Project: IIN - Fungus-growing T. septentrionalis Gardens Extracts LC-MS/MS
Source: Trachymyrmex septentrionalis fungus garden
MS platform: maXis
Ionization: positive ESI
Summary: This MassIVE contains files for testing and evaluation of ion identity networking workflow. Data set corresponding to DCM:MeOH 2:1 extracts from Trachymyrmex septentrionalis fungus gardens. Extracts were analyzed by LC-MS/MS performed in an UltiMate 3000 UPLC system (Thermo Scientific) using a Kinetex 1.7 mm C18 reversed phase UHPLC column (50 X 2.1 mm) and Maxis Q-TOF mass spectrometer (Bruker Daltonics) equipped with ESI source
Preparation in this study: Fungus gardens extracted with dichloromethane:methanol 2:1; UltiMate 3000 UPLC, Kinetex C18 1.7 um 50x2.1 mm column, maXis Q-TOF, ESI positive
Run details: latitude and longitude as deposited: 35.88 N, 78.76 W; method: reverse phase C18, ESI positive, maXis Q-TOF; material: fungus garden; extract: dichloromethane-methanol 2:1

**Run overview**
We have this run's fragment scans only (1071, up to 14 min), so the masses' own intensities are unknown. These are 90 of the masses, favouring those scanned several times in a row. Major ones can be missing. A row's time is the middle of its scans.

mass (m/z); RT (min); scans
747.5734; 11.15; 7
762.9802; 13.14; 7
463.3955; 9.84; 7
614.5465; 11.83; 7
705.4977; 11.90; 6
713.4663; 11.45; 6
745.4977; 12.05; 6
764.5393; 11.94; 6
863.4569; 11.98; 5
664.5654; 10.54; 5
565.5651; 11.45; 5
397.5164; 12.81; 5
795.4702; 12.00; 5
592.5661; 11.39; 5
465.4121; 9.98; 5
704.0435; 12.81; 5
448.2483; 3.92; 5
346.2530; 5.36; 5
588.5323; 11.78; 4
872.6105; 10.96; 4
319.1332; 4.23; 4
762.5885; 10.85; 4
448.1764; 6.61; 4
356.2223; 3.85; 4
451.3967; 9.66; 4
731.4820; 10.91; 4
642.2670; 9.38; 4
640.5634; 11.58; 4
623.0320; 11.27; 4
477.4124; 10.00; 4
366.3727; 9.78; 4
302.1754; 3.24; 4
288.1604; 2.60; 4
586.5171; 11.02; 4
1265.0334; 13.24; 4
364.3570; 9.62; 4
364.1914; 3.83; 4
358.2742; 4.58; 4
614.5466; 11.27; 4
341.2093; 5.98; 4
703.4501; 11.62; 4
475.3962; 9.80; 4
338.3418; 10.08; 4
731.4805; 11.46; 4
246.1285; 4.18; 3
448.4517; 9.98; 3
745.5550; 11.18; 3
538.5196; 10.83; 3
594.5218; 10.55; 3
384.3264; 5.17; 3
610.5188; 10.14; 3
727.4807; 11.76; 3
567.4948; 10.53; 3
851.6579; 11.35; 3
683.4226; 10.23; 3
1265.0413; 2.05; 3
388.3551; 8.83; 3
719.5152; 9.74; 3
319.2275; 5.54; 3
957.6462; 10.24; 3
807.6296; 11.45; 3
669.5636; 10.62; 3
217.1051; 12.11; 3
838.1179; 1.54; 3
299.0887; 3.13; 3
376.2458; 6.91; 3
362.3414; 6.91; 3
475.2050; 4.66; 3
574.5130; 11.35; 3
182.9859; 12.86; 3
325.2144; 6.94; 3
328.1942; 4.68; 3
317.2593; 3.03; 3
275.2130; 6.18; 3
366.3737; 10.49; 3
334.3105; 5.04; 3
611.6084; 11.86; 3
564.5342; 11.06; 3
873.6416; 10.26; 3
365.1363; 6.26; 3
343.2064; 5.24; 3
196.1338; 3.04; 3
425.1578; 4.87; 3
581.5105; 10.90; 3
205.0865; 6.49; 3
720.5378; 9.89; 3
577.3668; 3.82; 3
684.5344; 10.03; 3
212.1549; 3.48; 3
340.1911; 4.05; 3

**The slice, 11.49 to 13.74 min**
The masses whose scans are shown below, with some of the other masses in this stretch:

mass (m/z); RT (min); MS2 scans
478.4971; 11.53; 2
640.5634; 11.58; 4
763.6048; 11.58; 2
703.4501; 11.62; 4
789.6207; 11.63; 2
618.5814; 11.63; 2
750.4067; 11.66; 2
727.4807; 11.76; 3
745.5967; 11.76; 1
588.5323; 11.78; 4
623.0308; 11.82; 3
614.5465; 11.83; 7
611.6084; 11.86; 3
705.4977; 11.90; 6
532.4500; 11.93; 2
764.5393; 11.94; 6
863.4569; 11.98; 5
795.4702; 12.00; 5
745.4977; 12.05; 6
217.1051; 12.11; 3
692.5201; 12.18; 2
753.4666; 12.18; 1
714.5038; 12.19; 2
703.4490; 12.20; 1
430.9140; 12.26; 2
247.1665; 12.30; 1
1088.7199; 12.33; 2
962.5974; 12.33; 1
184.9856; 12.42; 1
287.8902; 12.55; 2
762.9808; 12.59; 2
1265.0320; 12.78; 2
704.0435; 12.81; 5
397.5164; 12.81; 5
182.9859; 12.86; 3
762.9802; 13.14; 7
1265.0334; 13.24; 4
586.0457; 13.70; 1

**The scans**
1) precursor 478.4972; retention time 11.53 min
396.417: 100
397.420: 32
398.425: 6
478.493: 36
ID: Tentative composition C32H64NO+.
Chance of each structure for C32H63NO [M+H]+:
- CCCCCCCCCCCCCCCCCCCCCCCCCC(=O)NC1CCCCC1 (in silico) 0.10
- none of these 0.90
Peak assignments:
- 478.493: C32H64NO+ precursor
- 396.417: C26H54NO+

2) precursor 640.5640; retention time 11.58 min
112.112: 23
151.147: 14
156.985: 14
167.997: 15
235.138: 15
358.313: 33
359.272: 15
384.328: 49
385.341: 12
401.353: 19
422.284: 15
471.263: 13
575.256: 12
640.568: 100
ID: Small ions: 112.112 C7H14N+.

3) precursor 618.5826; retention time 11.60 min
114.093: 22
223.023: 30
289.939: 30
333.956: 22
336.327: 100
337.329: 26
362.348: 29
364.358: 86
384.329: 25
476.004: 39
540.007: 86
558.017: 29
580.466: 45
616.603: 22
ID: Small ions: 114.093 C6H12NO+.

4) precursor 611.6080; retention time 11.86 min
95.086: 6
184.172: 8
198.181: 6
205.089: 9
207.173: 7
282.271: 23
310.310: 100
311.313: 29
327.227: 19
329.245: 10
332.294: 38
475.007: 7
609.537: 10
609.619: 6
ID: Small ions: 95.086 C7H11+. Candidate ion formulas, none certain: C38H79N2O3+ 0.21.

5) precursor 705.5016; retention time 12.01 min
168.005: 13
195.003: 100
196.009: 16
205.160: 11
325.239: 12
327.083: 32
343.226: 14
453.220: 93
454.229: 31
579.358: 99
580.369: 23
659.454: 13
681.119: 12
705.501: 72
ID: Tentative composition C45H70O4P+. This scan alone may not settle the call.
Chance of each structure for C45H69O4P [M+H]+:
- tris(4-nonylphenyl) phosphate, CCCCCCCCCc1ccc(OP(=O)(Oc2ccc(CCCCCCCCC)cc2)Oc2ccc(CCCCCCCCC)cc2)cc1 0.05
- tris(2-nonylphenyl) phosphate, CCCCCCCCCc1ccccc1OP(=O)(Oc1ccccc1CCCCCCCCC)Oc1ccccc1CCCCCCCCC 0.05
- none of these 0.90
Peak assignments:
- 705.501: C45H70O4P+ precursor
- 659.454: C43H64O3P+
- 579.358: C36H52O4P+
- 453.220: C27H34O4P+
- 205.160: C14H21O+

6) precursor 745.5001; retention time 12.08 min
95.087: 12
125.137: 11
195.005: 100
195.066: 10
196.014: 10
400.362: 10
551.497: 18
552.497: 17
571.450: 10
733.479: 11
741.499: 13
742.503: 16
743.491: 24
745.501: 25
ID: Tentative composition C38H75NaO10P+.
Peak assignments:
- 745.501: C38H75NaO10P+ precursor
- 195.066: C10H11O4+
- 95.087: C7H11+

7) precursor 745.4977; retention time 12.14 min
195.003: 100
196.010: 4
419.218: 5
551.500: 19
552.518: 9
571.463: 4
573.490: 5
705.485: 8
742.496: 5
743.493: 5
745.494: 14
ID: Likely formula C38H75O10P ([M+Na]+, ion C38H75NaO10P+).
Peak assignments:
- 745.494: C38H75NaO10P+ precursor
- 573.490: C37H65O4+

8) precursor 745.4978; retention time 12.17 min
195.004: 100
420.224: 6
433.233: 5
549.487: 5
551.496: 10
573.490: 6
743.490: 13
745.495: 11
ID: Likely formula C38H75O10P ([M+Na]+, ion C38H75NaO10P+). Class: Glycerophospholipids.
Peak assignments:
- 573.490: C37H65O4+

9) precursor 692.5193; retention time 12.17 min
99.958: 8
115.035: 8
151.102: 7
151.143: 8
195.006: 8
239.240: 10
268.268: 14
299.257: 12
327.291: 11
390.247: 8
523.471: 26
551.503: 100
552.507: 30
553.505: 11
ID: Lipid: PE 32:0 (C37H74NO8P, [M+H]+).
Peak assignments:
- 551.503: C35H67O4+
- 523.471: C33H63O4+
- 299.257: C18H35O3+

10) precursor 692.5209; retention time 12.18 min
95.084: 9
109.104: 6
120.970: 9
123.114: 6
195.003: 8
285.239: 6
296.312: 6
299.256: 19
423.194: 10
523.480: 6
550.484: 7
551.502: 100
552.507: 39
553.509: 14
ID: Lipid: PE 32:0 (C37H74NO8P, [M+H]+). Only the total of carbons and double bonds is known.
Peak assignments:
- 551.502: C35H67O4+
- 550.484: C34H64NO4+
- 299.256: C18H35O3+

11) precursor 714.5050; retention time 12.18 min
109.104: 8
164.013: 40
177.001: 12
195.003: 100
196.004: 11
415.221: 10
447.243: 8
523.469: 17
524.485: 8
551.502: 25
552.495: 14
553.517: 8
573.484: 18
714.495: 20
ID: Elutes with scan 9, and together they fit one molecule, C37H74NO8P, as [M+H]+ there and [M+Na]+ here. A weak lead: PE 32:0, C37H74NO8P, [M+Na]+.
Peak assignments:
- 573.484: C35H66NaO4+
- 553.517: C35H69O4+
- 524.485: C36H62NO+
- 415.221: C19H37NaO6P+
- 195.003: C3H9NaO6P+

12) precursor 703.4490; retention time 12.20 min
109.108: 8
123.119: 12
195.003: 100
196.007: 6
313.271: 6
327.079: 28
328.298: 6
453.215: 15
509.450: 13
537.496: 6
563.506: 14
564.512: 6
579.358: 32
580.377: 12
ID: Tentative composition C35H69NaO10P+.
Peak assignments:
- 579.358: C27H57NaO9P+
- 313.271: C19H37O3+
- 195.003: C3H9NaO6P+

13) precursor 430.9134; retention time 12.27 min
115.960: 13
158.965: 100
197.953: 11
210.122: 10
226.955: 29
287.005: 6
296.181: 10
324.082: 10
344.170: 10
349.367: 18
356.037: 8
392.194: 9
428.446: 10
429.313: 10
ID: Likely salt cluster ion. This scan alone may not settle the call.

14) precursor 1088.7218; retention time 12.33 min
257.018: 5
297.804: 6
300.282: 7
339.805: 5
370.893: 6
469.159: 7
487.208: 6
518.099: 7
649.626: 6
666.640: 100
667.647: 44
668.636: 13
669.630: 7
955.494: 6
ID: Tentative composition C54H107NO18P+.
Chance of each structure for C54H106NO18P [M+H]+:
- MIPC t18:0/24:0, CCCCCCCCCCCCCCCCCCCCCCC(O)C(=O)NC(COP(=O)(O)OC1C(O)C(O)C(O)C(O)C1OC1OC(CO)C(O)C(O)C1O)C(O)C(O)CCCCCCCCCCCCCC 0.29
- MIPC t20:0/22:0, CCCCCCCCCCCCCCCCCCCCC(O)C(=O)NC(COP(=O)(O)OC1C(O)C(O)C(O)C(O)C1OC1OC(CO)C(O)C(O)C1O)C(O)C(O)CCCCCCCCCCCCCCCC 0.15
- none of these 0.56
Peak assignments:
- 669.630: C42H86O3P+
- 666.640: C42H84NO4+

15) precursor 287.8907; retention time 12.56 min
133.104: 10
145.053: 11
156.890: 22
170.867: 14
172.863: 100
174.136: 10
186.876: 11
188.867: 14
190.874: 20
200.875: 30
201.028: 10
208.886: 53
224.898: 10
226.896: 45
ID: Tentative composition C4H5Cl2KNO5S+. This scan alone may not settle the call.
Peak assignments:
- 200.875: CCl2KO5+
- 172.863: Cl2KO2S+

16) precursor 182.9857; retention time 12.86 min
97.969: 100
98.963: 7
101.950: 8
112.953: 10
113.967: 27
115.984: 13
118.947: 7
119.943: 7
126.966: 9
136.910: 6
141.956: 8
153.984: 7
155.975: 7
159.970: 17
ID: Likely inorganic or metal-containing ion.

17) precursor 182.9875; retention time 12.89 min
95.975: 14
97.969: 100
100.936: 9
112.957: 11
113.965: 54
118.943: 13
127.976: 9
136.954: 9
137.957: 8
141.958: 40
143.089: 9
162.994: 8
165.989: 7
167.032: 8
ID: Likely inorganic or metal-containing ion.

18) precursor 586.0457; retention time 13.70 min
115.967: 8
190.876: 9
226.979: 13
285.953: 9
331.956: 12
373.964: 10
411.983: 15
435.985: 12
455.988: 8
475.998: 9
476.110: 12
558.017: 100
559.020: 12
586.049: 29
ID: Mass differences fit C2H4 to 558.017. Candidate ion formulas, none certain: C15H23N3NaO16P2+ 0.16.

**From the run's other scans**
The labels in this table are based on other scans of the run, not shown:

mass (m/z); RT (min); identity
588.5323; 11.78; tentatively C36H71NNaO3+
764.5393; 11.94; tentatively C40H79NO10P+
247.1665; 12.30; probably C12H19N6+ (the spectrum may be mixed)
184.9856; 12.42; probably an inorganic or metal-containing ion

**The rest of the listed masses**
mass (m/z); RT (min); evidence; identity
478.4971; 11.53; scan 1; tentatively C32H64NO+
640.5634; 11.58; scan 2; no label
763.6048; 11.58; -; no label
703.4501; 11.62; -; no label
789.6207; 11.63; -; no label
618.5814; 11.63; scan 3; no label
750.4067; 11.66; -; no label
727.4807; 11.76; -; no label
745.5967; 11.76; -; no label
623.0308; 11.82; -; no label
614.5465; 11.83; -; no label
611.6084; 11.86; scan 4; no label
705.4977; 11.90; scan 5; tentatively C45H70O4P+
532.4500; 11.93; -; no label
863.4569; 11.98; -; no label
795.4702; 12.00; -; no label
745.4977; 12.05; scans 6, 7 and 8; probably C38H75O10P [M+Na]+
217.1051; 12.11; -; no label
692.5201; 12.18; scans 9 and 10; PE 32:0, C37H74NO8P [M+H]+
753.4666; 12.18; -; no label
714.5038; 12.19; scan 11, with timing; probably [M+Na]+ of the molecule that gives 692.5201 (PE 32:0)
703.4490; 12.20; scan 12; tentatively C35H69NaO10P+
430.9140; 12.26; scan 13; probably a salt cluster ion
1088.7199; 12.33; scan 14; tentatively C54H107NO18P+
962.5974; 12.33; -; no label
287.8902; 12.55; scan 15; tentatively C4H5Cl2KNO5S+
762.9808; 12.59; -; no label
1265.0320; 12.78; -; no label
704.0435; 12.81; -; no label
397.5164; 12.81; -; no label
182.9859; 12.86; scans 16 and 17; probably an inorganic or metal-containing ion
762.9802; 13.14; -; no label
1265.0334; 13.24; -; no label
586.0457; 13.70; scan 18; no label

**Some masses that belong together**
- At 12.18 min, 2 masses probably come from one molecule, PE 32:0 (C37H74NO8P): 692.5201 [M+H]+ and 714.5038 [M+Na]+.